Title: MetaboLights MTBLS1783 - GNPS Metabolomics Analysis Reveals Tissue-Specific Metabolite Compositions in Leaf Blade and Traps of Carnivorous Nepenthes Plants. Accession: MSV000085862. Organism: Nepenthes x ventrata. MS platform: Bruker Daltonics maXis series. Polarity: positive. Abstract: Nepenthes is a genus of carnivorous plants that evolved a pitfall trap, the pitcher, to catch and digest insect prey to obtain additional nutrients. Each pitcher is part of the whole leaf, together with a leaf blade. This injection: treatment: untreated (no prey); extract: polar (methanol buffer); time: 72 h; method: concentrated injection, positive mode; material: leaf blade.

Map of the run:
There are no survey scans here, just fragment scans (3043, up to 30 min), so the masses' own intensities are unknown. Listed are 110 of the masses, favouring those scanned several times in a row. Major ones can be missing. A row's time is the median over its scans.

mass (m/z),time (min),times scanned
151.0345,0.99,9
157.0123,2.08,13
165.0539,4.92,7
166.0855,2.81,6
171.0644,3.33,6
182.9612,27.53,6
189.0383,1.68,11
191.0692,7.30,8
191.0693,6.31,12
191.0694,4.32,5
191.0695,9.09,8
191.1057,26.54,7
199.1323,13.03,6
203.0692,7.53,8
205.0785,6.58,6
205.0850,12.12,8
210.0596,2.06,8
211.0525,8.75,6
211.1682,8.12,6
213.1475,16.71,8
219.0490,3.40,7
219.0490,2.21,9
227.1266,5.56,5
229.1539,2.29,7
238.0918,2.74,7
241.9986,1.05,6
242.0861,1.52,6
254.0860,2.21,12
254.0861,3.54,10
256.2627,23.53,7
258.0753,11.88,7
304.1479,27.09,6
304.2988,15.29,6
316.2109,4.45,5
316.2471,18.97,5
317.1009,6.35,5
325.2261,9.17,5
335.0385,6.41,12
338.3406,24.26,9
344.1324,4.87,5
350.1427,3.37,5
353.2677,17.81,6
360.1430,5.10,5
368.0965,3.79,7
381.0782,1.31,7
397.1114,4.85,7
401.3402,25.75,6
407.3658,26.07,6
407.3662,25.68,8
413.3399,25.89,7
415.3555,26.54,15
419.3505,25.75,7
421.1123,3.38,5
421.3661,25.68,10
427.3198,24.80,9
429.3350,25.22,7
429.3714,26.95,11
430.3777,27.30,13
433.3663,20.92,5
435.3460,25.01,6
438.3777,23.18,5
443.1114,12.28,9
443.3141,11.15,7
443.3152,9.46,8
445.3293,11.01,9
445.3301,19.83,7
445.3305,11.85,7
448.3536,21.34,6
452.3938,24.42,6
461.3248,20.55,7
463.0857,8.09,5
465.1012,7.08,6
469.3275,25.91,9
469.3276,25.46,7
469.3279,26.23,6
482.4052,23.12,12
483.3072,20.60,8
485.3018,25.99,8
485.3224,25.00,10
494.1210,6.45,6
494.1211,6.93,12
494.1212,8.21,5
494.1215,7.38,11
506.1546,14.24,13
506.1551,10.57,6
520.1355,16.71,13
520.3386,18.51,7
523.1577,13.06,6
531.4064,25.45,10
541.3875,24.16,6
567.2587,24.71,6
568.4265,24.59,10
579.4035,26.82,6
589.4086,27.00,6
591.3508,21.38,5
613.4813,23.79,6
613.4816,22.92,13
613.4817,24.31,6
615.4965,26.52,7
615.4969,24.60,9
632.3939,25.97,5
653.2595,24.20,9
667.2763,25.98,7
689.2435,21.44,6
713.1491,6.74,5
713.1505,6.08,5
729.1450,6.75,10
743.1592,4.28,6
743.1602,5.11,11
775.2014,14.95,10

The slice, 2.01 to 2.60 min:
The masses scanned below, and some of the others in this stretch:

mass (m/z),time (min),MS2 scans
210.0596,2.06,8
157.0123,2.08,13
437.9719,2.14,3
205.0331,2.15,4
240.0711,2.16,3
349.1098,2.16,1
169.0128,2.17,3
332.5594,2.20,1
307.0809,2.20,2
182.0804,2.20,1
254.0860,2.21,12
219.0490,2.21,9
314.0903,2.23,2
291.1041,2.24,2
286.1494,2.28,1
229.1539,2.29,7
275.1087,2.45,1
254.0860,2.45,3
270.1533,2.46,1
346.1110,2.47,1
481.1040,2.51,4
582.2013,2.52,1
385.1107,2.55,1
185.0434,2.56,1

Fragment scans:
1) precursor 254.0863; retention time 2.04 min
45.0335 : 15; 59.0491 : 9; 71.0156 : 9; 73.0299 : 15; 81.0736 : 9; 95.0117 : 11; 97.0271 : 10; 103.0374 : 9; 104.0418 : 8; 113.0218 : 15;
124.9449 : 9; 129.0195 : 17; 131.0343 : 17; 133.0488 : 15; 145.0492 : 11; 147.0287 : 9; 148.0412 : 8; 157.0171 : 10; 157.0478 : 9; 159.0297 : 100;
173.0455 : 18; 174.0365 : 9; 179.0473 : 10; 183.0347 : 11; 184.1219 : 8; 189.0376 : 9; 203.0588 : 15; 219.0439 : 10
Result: Best ion formula, uncertain: C8H16NO8+. A better scan would help confirm this.

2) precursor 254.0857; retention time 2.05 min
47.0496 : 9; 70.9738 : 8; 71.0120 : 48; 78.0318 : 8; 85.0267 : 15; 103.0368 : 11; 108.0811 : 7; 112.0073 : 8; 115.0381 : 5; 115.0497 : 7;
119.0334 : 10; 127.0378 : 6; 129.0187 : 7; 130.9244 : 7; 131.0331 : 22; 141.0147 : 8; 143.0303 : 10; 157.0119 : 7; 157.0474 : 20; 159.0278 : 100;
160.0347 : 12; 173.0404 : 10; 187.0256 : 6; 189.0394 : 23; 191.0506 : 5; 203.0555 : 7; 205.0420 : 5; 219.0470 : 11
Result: Best ion formula, uncertain: C8H16NO8+. A better scan would help confirm this. Confidence 0.81.
Peak assignments:
- 189.0394 = C7H9O6+
- 159.0278 = C6H7O5+
- 157.0119 = C6H5O5+
- 131.0331 = C5H7O4+
- 129.0187 = C5H5O4+
- 127.0378 = C6H7O3+
- 119.0334 = C4H7O4+
- 115.0381 = C5H7O3+
- 108.0811 = C7H10N+
- 71.0120 = C3H3O2+
- 47.0496 = C2H7O+

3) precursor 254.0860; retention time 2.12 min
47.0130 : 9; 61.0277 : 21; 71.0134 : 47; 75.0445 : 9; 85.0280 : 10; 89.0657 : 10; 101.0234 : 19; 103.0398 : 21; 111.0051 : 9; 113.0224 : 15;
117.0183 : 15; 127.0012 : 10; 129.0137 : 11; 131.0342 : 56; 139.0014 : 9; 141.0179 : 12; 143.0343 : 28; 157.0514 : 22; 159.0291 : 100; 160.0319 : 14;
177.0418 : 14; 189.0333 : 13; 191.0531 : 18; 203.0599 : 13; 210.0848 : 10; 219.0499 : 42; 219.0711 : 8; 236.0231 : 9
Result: Best ion formula, uncertain: C8H16NO8+. A better scan would help confirm this. Confidence 0.81.
Peak assignments:
- 219.0499 = C8H11O7+
- 159.0291 = C6H7O5+
- 143.0343 = C6H7O4+
- 141.0179 = C6H5O4+
- 131.0342 = C5H7O4+
- 127.0012 = C5H3O4+
- 117.0183 = C4H5O4+
- 113.0224 = C5H5O3+
- 101.0234 = C4H5O3+
- 85.0280 = C4H5O2+
- 75.0445 = C3H7O2+
- 71.0134 = C3H3O2+
- 61.0277 = C2H5O2+
- 47.0130 = CH3O2+

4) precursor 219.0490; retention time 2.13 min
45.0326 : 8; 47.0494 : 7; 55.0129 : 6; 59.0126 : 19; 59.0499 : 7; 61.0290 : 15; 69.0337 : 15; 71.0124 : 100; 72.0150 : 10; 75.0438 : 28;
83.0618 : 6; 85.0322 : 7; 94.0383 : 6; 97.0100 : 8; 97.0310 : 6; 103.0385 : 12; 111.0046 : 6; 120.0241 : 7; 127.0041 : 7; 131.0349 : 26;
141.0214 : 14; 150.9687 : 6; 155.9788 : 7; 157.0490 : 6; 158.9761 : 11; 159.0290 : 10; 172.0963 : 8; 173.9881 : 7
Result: Best ion formula, uncertain: C8H11O7+. A better scan would help confirm this. Confidence 0.85.
Possible structures for C8H10O7 [M+H]+ (probability):
- 3-oxobutanoyloxy 3-oxobutaneperoxoate, CC(=O)CC(=O)OOOC(=O)CC(C)=O (0.08)
- CC(=O)OC(C=O)C1OC(=O)C(O)C1O (in silico) (0.04)
- not listed (0.88)
Peak assignments:
- 159.0290 = C6H7O5+
- 157.0490 = C7H9O4+
- 103.0385 = C4H7O3+
- 75.0438 = C3H7O2+
- 71.0124 = C3H3O2+
- 69.0337 = C4H5O+
- 61.0290 = C2H5O2+
- 59.0126 = C2H3O2+
- 47.0494 = C2H7O+
- 45.0326 = C2H5O+

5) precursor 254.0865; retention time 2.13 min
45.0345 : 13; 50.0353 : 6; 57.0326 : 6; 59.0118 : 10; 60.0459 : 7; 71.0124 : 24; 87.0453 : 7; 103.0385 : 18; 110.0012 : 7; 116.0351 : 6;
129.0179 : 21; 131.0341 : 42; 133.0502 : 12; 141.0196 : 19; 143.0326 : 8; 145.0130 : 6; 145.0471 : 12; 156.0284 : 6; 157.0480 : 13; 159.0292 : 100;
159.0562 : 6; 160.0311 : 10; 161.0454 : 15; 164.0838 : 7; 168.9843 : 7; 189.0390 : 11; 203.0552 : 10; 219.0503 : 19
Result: Best ion formula, uncertain: C8H16NO8+. A better scan would help confirm this.

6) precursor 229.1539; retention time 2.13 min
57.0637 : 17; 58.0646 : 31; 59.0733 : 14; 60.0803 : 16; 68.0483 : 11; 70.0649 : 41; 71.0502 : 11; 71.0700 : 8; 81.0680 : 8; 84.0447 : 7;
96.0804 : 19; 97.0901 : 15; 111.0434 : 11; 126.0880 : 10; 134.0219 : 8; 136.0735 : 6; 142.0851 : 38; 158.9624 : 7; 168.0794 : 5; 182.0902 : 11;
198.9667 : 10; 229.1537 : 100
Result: Best ion formula, uncertain: C11H21N2O3+. Confidence 0.80.
Peak assignments:
- 229.1537 = precursor
- 142.0851 = C7H12NO2+
- 111.0434 = C6H7O2+
- 96.0804 = C6H10N+
- 84.0447 = C4H6NO+
- 70.0649 = C4H8N+
- 68.0483 = C4H6N+
- 60.0803 = C3H10N+
- 58.0646 = C3H8N+

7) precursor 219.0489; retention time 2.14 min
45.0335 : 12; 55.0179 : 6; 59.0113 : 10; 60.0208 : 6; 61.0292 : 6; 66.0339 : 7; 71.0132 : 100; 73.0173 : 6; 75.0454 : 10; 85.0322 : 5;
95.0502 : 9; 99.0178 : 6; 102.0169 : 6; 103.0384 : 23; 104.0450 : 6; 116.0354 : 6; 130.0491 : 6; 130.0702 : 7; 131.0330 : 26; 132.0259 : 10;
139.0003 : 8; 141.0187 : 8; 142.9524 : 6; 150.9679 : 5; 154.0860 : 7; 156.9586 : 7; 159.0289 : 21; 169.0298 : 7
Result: Best ion formula, uncertain: C8H11O7+. Confidence 0.87.
Possible structures for C8H10O7 [M+H]+ (probability):
- 3-oxobutanoyloxy 3-oxobutaneperoxoate, CC(=O)CC(=O)OOOC(=O)CC(C)=O (0.10)
- CC(=O)OC(C=O)C1OC(=O)C(O)C1O (in silico) (0.05)
- not listed (0.85)
Peak assignments:
- 159.0289 = C6H7O5+
- 131.0330 = C5H7O4+
- 103.0384 = C4H7O3+
- 71.0132 = C3H3O2+
- 55.0179 = C3H3O+
- 45.0335 = C2H5O+

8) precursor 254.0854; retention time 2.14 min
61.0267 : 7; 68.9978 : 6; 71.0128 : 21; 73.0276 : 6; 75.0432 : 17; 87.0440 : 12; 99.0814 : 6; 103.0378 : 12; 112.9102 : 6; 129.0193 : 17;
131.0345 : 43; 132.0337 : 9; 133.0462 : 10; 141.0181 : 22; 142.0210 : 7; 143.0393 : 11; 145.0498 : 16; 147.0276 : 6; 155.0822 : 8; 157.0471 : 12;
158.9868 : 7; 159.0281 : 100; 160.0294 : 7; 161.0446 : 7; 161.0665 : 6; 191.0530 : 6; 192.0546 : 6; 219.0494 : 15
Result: Best ion formula, uncertain: C8H16NO8+. A better scan would help confirm this. Confidence 0.81.
Peak assignments:
- 219.0494 = C8H11O7+
- 161.0446 = C6H9O5+
- 159.0281 = C6H7O5+
- 147.0276 = C5H7O5+
- 145.0498 = C6H9O4+
- 141.0181 = C6H5O4+
- 103.0378 = C4H7O3+
- 87.0440 = C4H7O2+
- 75.0432 = C3H7O2+
- 73.0276 = C3H5O2+
- 71.0128 = C3H3O2+

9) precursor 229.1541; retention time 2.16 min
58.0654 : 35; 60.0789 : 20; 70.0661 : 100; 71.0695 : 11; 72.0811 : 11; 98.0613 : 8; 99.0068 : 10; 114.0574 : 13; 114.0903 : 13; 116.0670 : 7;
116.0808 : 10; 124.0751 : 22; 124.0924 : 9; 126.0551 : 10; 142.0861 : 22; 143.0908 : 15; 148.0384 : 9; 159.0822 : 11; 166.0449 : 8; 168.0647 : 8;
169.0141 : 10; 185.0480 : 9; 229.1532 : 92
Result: Best ion formula, uncertain: C11H21N2O3+.

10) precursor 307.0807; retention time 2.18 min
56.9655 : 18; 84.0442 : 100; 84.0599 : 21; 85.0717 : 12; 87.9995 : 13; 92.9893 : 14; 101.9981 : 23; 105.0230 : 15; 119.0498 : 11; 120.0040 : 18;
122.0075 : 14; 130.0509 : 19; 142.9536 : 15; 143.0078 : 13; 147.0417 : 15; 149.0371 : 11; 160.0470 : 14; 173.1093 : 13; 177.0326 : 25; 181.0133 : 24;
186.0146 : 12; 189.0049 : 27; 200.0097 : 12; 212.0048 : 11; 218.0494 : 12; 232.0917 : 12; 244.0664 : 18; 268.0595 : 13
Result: Small ions: 84.0442 C4H6NO+.

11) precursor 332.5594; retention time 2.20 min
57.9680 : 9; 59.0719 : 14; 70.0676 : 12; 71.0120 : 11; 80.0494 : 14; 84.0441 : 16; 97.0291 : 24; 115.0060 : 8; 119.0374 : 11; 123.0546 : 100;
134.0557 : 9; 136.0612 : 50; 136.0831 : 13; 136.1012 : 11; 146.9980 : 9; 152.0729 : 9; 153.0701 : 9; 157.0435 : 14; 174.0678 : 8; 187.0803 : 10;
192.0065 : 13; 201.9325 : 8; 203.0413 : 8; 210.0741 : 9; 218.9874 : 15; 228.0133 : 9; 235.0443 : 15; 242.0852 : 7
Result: Small ions: 84.0441 C4H6NO+, 80.0494 C5H6N+, 71.0120 C3H3O2+.

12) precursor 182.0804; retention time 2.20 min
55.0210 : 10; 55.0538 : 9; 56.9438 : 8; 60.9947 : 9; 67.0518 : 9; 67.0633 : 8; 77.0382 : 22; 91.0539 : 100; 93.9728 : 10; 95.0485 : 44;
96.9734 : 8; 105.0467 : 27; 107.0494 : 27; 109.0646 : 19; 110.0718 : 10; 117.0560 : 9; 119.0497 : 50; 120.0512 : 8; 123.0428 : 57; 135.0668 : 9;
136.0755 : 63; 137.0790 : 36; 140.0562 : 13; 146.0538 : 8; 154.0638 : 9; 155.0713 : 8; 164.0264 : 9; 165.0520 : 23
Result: [M+H]+ of C9H11NO3, probably Tyrosine, NC(Cc1ccc(O)cc1)C(=O)O. Confidence 0.87.
Possible structures for C9H11NO3 [M+H]+ (probability):
- Tyrosine, NC(Cc1ccc(O)cc1)C(=O)O (0.87)
- not listed (0.13)
Peak assignments:
- 136.0755 = C8H10NO+ tyrosine immonium
- 123.0428 = C7H7O2+
- 109.0646 = C7H9O+
- 107.0494 = C7H7O+ hydroxybenzyl
- 95.0485 = C6H7O+
- 91.0539 = C7H7+ benzyl/tropylium
- 77.0382 = C6H5+ phenyl
- 55.0538 = C4H7+

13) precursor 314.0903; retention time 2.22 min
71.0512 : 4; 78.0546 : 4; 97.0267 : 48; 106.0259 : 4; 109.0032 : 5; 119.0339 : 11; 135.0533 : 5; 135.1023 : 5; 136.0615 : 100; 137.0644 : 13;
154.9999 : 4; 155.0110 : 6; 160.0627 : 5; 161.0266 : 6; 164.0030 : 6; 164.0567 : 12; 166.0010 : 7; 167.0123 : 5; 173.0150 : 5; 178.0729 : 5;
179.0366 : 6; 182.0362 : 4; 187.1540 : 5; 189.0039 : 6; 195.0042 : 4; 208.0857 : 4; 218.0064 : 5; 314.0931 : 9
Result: Tentatively 5'-Deoxy-5'-(methylsulfinyl)adenosine, C[S+]([O-])CC1OC(n2cnc3c(N)ncnc32)C(O)C1O (C11H15N5O4S, [M+H]+). Confidence 0.52.
Possible structures for C11H15N5O4S [M+H]+ (probability):
- 5'-Deoxy-5'-(methylsulfinyl)adenosine, C[S+]([O-])CC1OC(n2cnc3c(N)ncnc32)C(O)C1O (0.52)
- not listed (0.48)
Peak assignments:
- 314.0931 = precursor
- 179.0366 = C6H11O4S+
- 164.0567 = C6H6N5O+
- 161.0266 = C6H9O3S+
- 155.0110 = C2H7N2O4S+
- 136.0615 = C5H6N5+
- 109.0032 = C4HN2O2+
- 97.0267 = C3H3N3O+•

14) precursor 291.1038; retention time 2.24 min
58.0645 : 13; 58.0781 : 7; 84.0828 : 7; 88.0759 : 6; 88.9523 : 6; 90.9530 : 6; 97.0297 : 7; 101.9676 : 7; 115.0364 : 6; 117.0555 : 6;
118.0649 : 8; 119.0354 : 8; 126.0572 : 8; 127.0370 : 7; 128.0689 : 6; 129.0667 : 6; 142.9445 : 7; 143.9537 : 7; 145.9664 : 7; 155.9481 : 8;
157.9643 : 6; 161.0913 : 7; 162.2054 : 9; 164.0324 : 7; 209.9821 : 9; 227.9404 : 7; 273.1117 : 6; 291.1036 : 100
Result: Small ions: 161.0913 C6H13N2O3+, 88.0759 C4H10NO+, 58.0645 C3H8N+.

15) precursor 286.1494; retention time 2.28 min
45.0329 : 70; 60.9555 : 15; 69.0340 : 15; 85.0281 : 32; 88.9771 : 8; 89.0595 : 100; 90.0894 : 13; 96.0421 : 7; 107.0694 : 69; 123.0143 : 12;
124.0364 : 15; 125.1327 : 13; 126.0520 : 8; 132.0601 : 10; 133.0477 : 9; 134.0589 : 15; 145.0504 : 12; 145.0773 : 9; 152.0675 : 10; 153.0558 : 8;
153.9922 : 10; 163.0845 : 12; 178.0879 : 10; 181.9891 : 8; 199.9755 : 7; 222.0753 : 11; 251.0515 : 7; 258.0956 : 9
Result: Formula candidates: C10H24NO8+, score 0.14. Small ions: 125.1327 C9H17+, 107.0694 C4H11O3+, 89.0595 C4H9O2+, 85.0281 C4H5O2+, 69.0340 C4H5O+, 45.0329 C2H5O+.

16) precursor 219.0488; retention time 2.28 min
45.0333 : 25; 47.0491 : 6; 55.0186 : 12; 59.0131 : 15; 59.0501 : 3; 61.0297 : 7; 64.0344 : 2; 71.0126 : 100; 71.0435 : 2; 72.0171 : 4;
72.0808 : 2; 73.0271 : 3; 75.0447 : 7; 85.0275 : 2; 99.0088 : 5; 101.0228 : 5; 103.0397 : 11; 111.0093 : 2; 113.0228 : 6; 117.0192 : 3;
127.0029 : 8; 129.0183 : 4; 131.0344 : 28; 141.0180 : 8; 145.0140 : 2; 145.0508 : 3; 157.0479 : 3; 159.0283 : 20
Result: Likely formula C8H10O7 ([M+H]+, ion C8H11O7+). Confidence 0.98.
Possible structures for C8H10O7 [M+H]+ (probability):
- dimethyl (2S,3S)-3-hydroxy-5-oxooxolane-2,3-dicarboxylate, COC(=O)C1OC(=O)CC1(O)C(=O)OC (in silico) (0.07)
- COC(=O)C(O)C1OC(=O)C(OC)=C1O (in silico) (0.03)
- not listed (0.90)
Peak assignments:
- 159.0283 = C6H7O5+
- 141.0180 = C6H5O4+
- 131.0344 = C5H7O4+
- 129.0183 = C5H5O4+
- 127.0029 = C5H3O4+
- 113.0228 = C5H5O3+
- 101.0228 = C4H5O3+
- 75.0447 = C3H7O2+
- 71.0126 = C3H3O2+
- 59.0131 = C2H3O2+
- 47.0491 = C2H7O+
- 45.0333 = C2H5O+

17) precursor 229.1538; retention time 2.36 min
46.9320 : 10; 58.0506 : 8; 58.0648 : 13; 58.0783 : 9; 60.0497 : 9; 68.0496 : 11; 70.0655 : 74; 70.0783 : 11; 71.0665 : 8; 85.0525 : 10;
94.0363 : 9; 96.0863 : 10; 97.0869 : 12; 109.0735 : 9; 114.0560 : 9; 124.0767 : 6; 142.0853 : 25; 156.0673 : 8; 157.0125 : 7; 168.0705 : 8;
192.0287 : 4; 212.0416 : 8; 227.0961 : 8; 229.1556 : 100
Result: Formula candidates: C11H21N2O3+, score 0.18. Small ions: 70.0655 C4H8N+, 68.0496 C4H6N+, 58.0648 C3H8N+.

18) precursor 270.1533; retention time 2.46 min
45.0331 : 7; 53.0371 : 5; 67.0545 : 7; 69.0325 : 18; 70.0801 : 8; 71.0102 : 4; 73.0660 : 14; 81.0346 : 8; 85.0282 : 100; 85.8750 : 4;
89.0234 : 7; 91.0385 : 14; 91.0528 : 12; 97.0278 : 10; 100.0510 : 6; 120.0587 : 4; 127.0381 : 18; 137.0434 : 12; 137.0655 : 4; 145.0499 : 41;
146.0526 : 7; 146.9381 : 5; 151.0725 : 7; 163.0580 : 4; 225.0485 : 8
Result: Likely formula C10H20O7 ([M+NH4]+, ion C10H24NO7+). Confidence 0.93.
Possible structures for C10H20O7 [M+NH4]+ (probability):
- 2,3-Butanediol glucoside, CC(O)C(C)OC1OC(CO)C(O)C(O)C1O (0.08)
- 2-(3-hydroxybutoxy)-6-(hydroxymethyl)oxane-3,4,5-triol, CC(O)CCOC1OC(CO)C(O)C(O)C1O (0.05)
- not listed (0.87)
Peak assignments:
- 145.0499 = C6H9O4+
- 137.0434 = C4H9O5+
- 127.0381 = C6H7O3+
- 97.0278 = C5H5O2+
- 91.0385 = C3H7O3+
- 89.0234 = C3H5O3+
- 85.0282 = C4H5O2+
- 69.0325 = C4H5O+
- 67.0545 = C5H7+
- 45.0331 = C2H5O+

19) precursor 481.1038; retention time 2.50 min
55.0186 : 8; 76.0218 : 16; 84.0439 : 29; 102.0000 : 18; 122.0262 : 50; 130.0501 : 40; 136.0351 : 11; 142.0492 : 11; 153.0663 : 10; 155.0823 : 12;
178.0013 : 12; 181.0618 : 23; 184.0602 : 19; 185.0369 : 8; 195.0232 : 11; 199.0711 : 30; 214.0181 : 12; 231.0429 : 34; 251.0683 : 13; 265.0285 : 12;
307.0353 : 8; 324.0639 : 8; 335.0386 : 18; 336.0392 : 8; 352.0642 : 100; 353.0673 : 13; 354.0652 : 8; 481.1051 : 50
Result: Small ions: 142.0492 C6H8NO3+, 84.0439 C4H6NO+.

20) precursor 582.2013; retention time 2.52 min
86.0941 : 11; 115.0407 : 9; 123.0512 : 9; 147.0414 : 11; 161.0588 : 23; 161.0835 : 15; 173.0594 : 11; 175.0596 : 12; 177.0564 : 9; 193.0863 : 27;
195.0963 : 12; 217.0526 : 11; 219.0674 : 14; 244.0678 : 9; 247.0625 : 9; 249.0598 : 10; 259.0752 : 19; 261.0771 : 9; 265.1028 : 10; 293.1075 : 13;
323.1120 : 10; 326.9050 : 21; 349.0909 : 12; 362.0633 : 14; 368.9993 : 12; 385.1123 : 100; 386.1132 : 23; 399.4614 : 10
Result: Formula candidates: C31H31F3N3O3S+, score 0.35.

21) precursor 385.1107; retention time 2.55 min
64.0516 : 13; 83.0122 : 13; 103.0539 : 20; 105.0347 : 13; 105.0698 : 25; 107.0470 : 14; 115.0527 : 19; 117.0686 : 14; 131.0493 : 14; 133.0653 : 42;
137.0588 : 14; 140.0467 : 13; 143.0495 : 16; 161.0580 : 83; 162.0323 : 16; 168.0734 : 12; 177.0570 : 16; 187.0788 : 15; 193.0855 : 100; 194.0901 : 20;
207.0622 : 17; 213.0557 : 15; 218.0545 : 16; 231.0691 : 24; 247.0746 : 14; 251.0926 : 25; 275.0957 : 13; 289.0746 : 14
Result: Small ions: 105.0698 C8H9+, 103.0539 C8H7+, 83.0122 C4H3O2+.

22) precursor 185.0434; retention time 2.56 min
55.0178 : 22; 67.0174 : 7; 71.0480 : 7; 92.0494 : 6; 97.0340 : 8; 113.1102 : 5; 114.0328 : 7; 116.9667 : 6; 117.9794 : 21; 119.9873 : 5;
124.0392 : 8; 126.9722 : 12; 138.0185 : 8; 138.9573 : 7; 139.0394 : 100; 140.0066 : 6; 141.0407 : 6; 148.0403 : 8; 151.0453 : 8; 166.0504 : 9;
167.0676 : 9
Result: Likely formula C8H8O5 ([M+H]+, ion C8H9O5+). A better scan would help confirm this. Confidence 0.84.
Peak assignments:
- 139.0394 = C7H7O3+
- 71.0480 = C4H7O+
- 67.0174 = C4H3O+
- 55.0178 = C3H3O+

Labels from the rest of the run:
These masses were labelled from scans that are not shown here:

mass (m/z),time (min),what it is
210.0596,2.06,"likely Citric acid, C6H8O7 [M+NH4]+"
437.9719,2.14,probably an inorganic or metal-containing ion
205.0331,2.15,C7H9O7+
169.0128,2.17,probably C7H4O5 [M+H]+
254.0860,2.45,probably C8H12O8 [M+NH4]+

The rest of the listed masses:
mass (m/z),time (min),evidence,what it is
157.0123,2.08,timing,probably [M+H-2H2O]+ of the molecule that gives 210.0596 (likely Citric acid)
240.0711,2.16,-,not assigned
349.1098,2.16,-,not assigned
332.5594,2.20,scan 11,not assigned
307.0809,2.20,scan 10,not assigned
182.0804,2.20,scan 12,"likely Tyrosine, C9H11NO3 [M+H]+"
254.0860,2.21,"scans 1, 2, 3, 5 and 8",tentatively C8H16NO8+
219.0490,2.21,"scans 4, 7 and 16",probably C8H10O7 [M+H]+
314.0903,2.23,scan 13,"tentatively 5'-Deoxy-5'-(methylsulfinyl)adenosine, C11H15N5O4S [M+H]+"
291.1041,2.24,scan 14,not assigned
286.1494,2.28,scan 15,not assigned
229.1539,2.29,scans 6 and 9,tentatively C11H21N2O3+
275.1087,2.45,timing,probably [M+Na]+ of the molecule that gives 270.1533 (C10H20O7)
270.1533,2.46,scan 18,probably C10H20O7 [M+NH4]+
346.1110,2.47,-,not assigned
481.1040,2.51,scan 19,not assigned
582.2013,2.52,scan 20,not assigned
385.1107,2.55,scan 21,not assigned
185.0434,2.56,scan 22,probably C8H8O5 [M+H]+

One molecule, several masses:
- At 2.06 min, 2 masses probably come from one molecule, likely Citric acid (C6H8O7): 210.0596 [M+NH4]+ and 157.0123 [M+H-2H2O]+.
- At 2.46 min, 2 masses probably come from one molecule, C10H20O7: 270.1533 [M+NH4]+ and 275.1087 [M+Na]+.